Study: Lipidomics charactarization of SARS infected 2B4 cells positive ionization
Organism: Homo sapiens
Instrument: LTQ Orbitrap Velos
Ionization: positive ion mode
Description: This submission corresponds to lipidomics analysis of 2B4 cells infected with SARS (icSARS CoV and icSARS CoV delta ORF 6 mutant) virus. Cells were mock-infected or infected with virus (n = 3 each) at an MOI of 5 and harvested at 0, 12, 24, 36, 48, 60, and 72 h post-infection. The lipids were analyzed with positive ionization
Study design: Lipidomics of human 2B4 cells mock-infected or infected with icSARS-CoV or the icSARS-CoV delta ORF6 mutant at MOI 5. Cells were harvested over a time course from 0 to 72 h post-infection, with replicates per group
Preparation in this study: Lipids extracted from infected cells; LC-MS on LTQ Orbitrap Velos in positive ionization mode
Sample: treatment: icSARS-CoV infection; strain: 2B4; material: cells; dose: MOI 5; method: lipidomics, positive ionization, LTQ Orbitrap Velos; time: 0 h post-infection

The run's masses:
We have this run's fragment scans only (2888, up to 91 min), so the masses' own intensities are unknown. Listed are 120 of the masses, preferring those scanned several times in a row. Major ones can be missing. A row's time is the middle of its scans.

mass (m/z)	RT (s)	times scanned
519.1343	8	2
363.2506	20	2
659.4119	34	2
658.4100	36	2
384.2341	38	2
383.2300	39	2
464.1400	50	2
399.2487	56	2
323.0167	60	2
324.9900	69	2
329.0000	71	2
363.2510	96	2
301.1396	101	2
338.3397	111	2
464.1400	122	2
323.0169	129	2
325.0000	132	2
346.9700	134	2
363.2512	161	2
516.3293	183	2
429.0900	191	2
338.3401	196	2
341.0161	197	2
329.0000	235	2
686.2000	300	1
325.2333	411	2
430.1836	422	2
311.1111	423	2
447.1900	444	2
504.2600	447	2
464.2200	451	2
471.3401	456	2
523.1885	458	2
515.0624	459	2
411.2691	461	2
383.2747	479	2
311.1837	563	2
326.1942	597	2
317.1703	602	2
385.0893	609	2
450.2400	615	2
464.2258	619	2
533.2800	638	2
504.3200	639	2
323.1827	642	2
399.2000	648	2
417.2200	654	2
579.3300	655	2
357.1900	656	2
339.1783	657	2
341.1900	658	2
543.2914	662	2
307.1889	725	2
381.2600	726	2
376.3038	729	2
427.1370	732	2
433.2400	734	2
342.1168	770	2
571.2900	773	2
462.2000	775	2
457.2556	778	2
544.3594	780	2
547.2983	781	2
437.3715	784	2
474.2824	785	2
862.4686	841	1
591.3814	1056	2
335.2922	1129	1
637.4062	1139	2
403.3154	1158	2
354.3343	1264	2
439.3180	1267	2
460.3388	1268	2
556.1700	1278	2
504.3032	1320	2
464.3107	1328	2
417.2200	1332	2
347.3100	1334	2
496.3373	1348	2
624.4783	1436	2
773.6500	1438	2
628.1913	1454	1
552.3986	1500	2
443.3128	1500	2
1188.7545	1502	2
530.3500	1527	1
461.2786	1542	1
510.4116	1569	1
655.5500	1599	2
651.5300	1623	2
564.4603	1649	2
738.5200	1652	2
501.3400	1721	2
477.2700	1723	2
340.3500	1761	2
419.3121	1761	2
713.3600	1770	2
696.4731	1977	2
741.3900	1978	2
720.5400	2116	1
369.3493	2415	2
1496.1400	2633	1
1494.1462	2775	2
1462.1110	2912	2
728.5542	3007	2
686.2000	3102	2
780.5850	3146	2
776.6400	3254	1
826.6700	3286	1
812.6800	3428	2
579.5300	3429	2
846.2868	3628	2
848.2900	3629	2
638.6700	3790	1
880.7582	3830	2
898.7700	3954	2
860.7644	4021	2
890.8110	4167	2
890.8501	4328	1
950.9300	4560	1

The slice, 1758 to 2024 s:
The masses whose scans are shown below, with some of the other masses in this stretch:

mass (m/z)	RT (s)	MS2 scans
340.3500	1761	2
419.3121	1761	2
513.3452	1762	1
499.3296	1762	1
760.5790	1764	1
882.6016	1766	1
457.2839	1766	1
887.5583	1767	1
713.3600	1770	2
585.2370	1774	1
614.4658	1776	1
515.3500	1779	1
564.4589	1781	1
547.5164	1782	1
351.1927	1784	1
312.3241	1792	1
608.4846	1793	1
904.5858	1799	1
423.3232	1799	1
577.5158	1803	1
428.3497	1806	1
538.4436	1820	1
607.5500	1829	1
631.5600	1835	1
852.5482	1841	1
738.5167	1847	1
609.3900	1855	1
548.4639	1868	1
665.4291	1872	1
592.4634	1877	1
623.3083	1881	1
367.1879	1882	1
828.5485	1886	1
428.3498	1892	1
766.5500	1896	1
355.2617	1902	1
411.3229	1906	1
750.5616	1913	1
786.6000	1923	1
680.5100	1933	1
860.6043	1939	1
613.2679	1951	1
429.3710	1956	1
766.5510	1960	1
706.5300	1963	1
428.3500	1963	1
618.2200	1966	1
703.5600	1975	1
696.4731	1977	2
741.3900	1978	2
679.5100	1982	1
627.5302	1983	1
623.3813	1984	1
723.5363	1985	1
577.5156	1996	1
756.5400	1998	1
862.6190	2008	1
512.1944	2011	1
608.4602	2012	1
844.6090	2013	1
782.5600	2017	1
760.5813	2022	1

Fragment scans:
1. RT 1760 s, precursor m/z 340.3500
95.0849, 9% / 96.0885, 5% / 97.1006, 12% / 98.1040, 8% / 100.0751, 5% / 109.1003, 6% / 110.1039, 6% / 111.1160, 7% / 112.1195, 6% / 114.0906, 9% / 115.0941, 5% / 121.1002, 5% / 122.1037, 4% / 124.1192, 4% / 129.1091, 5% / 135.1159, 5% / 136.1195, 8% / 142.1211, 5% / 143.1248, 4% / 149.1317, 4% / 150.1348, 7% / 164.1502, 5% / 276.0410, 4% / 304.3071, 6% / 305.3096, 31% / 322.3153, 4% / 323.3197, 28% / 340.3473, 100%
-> Low-mass fragments fit 135.1159 C10H15+, 121.1002 C9H13+, 114.0906 C6H12NO+, 111.1160 C8H15+, 109.1003 C8H13+, 100.0751 C5H10NO+, 97.1006 C7H13+, 95.0849 C7H11+. No formula scored well. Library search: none.

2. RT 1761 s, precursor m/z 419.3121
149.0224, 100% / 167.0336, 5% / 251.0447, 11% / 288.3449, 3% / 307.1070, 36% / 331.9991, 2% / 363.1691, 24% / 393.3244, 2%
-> C26H43O4+; most likely C26H42O4 as [M+H]+. No structure assigned. Confidence 0.94. Class: Benzene and substituted derivatives.
Peak assignments:
- 149.0224: C8H5O3+
- 167.0336: C8H7O4+

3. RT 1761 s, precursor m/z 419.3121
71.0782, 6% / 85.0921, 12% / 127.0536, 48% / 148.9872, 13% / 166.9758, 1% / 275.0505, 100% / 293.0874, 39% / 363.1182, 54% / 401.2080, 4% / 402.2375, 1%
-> The ion is C26H43O4+. A better scan would help confirm this. Some main peaks are unassigned, so the spectrum may be mixed.

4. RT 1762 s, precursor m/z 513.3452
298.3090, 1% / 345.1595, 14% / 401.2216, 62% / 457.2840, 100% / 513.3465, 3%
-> Ion formula probably C32H50O3P+. Confidence 0.72.
Peak assignments:
- 345.1595: C20H26O3P+
- 401.2216: C24H34O3P+
- 457.2840: C28H42O3P+
- 513.3465: precursor
Candidates for C32H49O3P [M+H]+, with the chance of each:
- CC(C)COp1oc2c(C(C)(C)C)cc(C(C)(C)C)cc2c2cc(C(C)(C)C)cc(C(C)(C)C)c2o1, p=0.12
- CCCCOp1oc2c(C(C)(C)C)cc(C(C)(C)C)cc2c2cc(C(C)(C)C)cc(C(C)(C)C)c2o1 (in silico), p=0.08
- CC(C)COp1oc2c(CC(C)C)cc(CC(C)C)cc2c2cc(CC(C)C)cc(CC(C)C)c2o1, p=0.04
- something else, p=0.76

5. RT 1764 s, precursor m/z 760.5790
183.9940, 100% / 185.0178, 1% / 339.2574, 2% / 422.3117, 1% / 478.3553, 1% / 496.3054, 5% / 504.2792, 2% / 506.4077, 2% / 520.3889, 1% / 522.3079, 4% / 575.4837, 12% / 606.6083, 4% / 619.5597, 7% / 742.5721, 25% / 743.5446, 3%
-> Lipid PE 37:1 (C42H82NO8P, [M+H]+); chains and positions are not fixed. Confidence 0.99.
Peak assignments:
- 742.5721: C42H81NO7P+

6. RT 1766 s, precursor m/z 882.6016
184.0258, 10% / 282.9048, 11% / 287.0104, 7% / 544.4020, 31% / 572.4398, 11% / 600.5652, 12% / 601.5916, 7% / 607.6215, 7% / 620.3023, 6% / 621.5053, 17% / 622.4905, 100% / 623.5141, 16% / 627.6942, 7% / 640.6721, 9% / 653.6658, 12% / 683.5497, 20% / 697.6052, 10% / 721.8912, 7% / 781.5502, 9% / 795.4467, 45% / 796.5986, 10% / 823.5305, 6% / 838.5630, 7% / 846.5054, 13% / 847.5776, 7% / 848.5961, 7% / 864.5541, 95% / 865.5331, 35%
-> Ion formula probably C45H89NO13P+. Another ion of the same compound would help confirm this.

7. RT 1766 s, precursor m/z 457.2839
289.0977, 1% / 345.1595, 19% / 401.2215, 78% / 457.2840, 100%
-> C28H42O3P+; most likely C28H41O3P as [M+H]+. No structure assigned. Confidence 0.71.
Peak assignments:
- 345.1595: C20H26O3P+
- 401.2215: C24H34O3P+
- 457.2840: precursor
Candidates for C28H41O3P [M+H]+, with the chance of each:
- CC(C)(C)c1cc(C(C)(C)C)c2op(O)oc3c(C(C)(C)C)cc(C(C)(C)C)cc3c2c1, p=0.27
- something else, p=0.73

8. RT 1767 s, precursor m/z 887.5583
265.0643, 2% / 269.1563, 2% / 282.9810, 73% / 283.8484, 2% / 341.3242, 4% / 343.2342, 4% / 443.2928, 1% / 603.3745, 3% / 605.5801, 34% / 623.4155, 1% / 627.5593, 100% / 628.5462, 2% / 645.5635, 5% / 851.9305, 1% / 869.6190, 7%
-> Ion formula probably C45H85NaO13P+. A better scan would help confirm this. Confidence 0.63.
Peak assignments:
- 282.9810: C5H9NaO10P+
- 605.5801: C38H78NaO3+
- 645.5635: C38H77O7+

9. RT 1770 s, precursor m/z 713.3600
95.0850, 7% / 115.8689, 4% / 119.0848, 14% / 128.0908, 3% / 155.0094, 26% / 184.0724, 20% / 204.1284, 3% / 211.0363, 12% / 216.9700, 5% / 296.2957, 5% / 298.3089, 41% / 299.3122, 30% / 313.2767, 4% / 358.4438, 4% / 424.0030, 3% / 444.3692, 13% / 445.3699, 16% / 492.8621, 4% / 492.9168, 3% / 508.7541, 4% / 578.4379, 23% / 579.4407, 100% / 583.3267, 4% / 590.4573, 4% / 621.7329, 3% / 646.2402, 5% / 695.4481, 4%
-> Low-mass fragments fit 119.0848 C9H11+, 95.0850 C7H11+. No formula scored well. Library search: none.

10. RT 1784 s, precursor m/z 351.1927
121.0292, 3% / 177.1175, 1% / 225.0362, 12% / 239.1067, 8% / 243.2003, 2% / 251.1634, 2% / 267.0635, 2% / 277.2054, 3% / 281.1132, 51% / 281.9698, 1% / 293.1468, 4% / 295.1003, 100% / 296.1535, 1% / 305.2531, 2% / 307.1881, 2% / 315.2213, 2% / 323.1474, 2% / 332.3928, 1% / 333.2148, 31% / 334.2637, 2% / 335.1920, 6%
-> The ion is C23H27O3+. A better scan would help confirm this. Some main peaks are unassigned, so the spectrum may be mixed.

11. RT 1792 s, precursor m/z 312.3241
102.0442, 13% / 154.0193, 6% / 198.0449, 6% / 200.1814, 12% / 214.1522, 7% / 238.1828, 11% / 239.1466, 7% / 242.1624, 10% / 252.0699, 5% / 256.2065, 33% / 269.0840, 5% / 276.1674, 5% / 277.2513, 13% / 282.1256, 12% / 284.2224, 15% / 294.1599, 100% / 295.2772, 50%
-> Ion formula probably C20H42NO+. A better scan would help confirm this.

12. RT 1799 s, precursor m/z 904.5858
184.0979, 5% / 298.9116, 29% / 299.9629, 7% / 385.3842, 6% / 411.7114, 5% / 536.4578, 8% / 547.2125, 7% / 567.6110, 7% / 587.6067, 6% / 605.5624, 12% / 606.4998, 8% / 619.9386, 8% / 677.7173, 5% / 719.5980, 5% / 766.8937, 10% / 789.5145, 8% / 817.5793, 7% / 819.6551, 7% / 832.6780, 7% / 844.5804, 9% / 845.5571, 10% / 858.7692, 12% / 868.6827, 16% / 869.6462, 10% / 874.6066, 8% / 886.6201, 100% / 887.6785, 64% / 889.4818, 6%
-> Ion formula probably C47H87NO13P+. Some main peaks are unassigned, so the spectrum may be mixed.

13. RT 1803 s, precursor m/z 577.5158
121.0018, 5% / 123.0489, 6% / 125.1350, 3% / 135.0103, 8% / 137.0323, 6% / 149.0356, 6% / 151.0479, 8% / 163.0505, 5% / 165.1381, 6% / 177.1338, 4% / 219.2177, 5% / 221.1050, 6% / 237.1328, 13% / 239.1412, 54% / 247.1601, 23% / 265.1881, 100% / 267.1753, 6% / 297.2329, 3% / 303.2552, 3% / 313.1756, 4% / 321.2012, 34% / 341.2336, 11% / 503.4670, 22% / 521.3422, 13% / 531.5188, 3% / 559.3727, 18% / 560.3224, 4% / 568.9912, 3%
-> The ion is C37H69O4+. A better scan would help confirm this.

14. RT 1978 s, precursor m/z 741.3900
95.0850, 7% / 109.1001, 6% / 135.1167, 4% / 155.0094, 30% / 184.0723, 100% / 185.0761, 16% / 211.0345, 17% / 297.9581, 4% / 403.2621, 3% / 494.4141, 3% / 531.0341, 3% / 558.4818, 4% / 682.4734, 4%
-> Low-mass fragments fit 109.1001 C8H13+, 95.0850 C7H11+. No formula scored well. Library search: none.

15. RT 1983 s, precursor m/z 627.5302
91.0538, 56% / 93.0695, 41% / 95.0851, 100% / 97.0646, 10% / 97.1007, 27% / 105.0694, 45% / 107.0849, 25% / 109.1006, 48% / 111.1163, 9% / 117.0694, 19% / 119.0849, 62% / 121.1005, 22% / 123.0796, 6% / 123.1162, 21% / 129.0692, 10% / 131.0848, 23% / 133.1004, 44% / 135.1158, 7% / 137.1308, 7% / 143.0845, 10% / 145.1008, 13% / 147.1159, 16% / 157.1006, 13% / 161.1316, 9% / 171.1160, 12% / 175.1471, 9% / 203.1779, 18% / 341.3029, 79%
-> C41H71O4+; most likely C41H72O5 as [M+H-H2O]+. No structure assigned. Confidence 0.95.
Peak assignments:
- 91.0538: C7H7+
- 93.0695: C7H9+
- 95.0851: C7H11+
- 97.0646: C6H9O+
- 97.1007: C7H13+
- 105.0694: C8H9+
- 107.0849: C8H11+
- 109.1006: C8H13+
- 111.1163: C8H15+
- 117.0694: C9H9+
- 119.0849: C9H11+
- 121.1005: C9H13+
- 123.0796: C8H11O+
- 123.1162: C9H15+
- 129.0692: C10H9+
- 131.0848: C10H11+
- 133.1004: C10H13+
- 135.1158: C10H15+
- 143.0845: C11H11+
- 145.1008: C11H13+
- 147.1159: C11H15+
- 157.1006: C12H13+
- 161.1316: C12H17+
- 171.1160: C13H15+
- 175.1471: C13H19+
- 203.1779: C15H23+
- 341.3029: C21H41O3+

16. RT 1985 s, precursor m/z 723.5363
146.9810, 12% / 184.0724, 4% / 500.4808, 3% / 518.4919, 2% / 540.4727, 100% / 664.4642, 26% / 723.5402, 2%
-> Lipid SM 34:2;O2 (C39H77N2O6P, [M+Na]+); chains and positions are not fixed. Confidence 0.98.
Peak assignments:
- 146.9810: C2H5NaO4P+
- 664.4642: C36H68NNaO6P+
- 723.5402: precursor

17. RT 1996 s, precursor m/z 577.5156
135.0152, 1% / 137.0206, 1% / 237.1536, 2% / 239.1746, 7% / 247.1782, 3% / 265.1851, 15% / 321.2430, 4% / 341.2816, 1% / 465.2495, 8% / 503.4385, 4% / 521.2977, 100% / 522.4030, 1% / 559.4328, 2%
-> Ion formula probably C37H69O4+. A better scan would help confirm this. Some main peaks are unassigned, so the spectrum may be mixed.

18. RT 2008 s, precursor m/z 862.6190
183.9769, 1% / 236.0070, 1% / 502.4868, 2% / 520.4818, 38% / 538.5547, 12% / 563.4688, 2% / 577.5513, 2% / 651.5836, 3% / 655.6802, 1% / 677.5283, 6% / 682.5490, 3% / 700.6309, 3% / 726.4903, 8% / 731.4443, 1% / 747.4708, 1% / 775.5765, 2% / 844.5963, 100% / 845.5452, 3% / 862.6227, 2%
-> The ion is C46H88NO13+. A better scan would help confirm this.

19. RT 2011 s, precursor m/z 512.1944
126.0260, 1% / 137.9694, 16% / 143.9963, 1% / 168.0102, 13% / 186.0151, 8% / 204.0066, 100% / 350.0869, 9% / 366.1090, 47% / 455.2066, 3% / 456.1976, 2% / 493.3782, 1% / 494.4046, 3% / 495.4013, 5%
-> Tentatively globo-H, CC(=O)NC1C(O)OC(CO)C(O)C1OC1OC(CO)C(O)C(O)C1OC1OC(C)C(O)C(O)C1O or a related isomer (C20H35NO15, [M+H-H2O]+). Confidence 0.52. Class: Organooxygen compounds. A better scan would help confirm this.
Candidates for C20H35NO15 [M+H-H2O]+, with the chance of each:
- globo-H, CC(=O)NC1C(O)OC(CO)C(O)C1OC1OC(CO)C(O)C(O)C1OC1OC(C)C(O)C(O)C1O, p=0.28
- Glycan Le-X Trisaccharide, CC(=O)NC1C(O)OC(CO)C(OC2OC(CO)C(O)C(O)C2O)C1OC1OC(C)C(O)C(O)C1O, p=0.07
- Glycan Le-A Trisaccharide, CC(=O)NC1C(O)OC(CO)C(OC2OC(C)C(O)C(O)C2O)C1OC1OC(CO)C(O)C(O)C1O, p=0.05
- something else, p=0.60

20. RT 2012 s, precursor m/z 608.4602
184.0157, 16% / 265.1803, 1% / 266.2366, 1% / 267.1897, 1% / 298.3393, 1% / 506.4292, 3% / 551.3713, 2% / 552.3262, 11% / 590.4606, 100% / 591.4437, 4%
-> Ion formula probably C32H67NO7P+. Some main peaks are unassigned, so the spectrum may be mixed.

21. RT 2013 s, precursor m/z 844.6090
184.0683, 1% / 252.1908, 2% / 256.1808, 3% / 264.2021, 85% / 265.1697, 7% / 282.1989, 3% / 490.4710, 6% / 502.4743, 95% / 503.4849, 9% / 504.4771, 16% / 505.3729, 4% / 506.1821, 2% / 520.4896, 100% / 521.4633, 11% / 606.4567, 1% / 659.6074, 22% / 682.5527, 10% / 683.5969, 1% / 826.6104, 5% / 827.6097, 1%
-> The ion is C46H86NO12+. A better scan would help confirm this.

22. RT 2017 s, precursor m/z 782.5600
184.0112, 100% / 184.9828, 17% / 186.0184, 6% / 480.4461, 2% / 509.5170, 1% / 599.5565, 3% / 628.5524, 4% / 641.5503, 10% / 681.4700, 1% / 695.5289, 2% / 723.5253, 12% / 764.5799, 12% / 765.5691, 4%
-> Ion formula probably C42H82NNaO8P+. Another ion of the same compound would help confirm this. Confidence 0.55.
Peak assignments:
- 723.5253: C40H77NaO7P+

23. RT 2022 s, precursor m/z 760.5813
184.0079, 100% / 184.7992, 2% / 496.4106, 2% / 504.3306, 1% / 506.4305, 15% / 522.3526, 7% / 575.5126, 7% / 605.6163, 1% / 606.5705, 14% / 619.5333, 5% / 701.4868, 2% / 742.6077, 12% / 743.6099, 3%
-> Ion formula probably C42H83NO8P+. A better scan would help confirm this.

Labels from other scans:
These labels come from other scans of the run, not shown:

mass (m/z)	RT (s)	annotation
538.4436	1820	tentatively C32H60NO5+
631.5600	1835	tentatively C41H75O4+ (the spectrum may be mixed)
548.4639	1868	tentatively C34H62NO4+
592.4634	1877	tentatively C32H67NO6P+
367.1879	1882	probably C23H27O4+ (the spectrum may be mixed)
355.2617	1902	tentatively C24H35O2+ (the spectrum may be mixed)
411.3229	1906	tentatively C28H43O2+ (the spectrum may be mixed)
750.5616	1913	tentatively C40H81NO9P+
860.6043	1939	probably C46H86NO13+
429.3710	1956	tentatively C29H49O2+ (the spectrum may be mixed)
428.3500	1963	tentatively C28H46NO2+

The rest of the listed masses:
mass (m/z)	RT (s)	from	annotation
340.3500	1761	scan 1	unknown
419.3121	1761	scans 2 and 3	probably C26H42O4 [M+H]+
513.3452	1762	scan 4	tentatively C32H50O3P+
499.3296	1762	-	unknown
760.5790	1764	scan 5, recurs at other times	PE 37:1, C42H82NO8P [M+H]+ (perhaps background, or a peak's tail)
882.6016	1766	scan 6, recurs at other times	tentatively C45H89NO13P+ (perhaps background, or a peak's tail)
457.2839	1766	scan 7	probably C28H41O3P [M+H]+
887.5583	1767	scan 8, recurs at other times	tentatively C45H85NaO13P+ (perhaps background, or a peak's tail)
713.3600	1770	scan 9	unknown
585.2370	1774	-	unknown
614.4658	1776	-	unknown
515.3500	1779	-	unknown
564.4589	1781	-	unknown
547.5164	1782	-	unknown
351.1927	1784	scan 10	probably C23H27O3+ (the spectrum may be mixed)
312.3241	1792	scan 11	tentatively C20H42NO+
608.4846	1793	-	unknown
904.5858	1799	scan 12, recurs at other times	tentatively C47H87NO13P+ (the spectrum may be mixed) (perhaps background, or a peak's tail)
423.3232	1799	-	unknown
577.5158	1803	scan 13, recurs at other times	probably C37H69O4+ (perhaps background, or a peak's tail)
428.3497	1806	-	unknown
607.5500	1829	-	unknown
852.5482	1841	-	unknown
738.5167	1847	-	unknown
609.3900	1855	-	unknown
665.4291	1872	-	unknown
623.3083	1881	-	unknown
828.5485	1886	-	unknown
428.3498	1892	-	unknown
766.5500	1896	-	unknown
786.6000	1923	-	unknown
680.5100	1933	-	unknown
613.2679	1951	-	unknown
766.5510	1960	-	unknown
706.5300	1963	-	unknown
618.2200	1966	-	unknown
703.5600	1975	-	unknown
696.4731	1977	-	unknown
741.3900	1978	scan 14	unknown
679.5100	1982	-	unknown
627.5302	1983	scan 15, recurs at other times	probably C41H72O5 [M+H-H2O]+ (perhaps background, or a peak's tail)
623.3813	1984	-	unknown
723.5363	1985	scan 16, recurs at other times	SM 34:2;O2, C39H77N2O6P [M+Na]+ (perhaps background, or a peak's tail)
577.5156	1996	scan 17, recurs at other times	tentatively C37H69O4+ (the spectrum may be mixed) (perhaps background, or a peak's tail)
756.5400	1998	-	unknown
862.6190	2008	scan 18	probably C46H88NO13+
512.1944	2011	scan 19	tentatively globo-H or an isomer, C20H35NO15 [M+H-H2O]+
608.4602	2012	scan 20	tentatively C32H67NO7P+ (the spectrum may be mixed)
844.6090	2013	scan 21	probably C46H86NO12+
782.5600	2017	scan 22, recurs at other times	tentatively C42H82NNaO8P+ (perhaps background, or a peak's tail)
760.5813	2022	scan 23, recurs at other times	tentatively C42H83NO8P+ (perhaps background, or a peak's tail)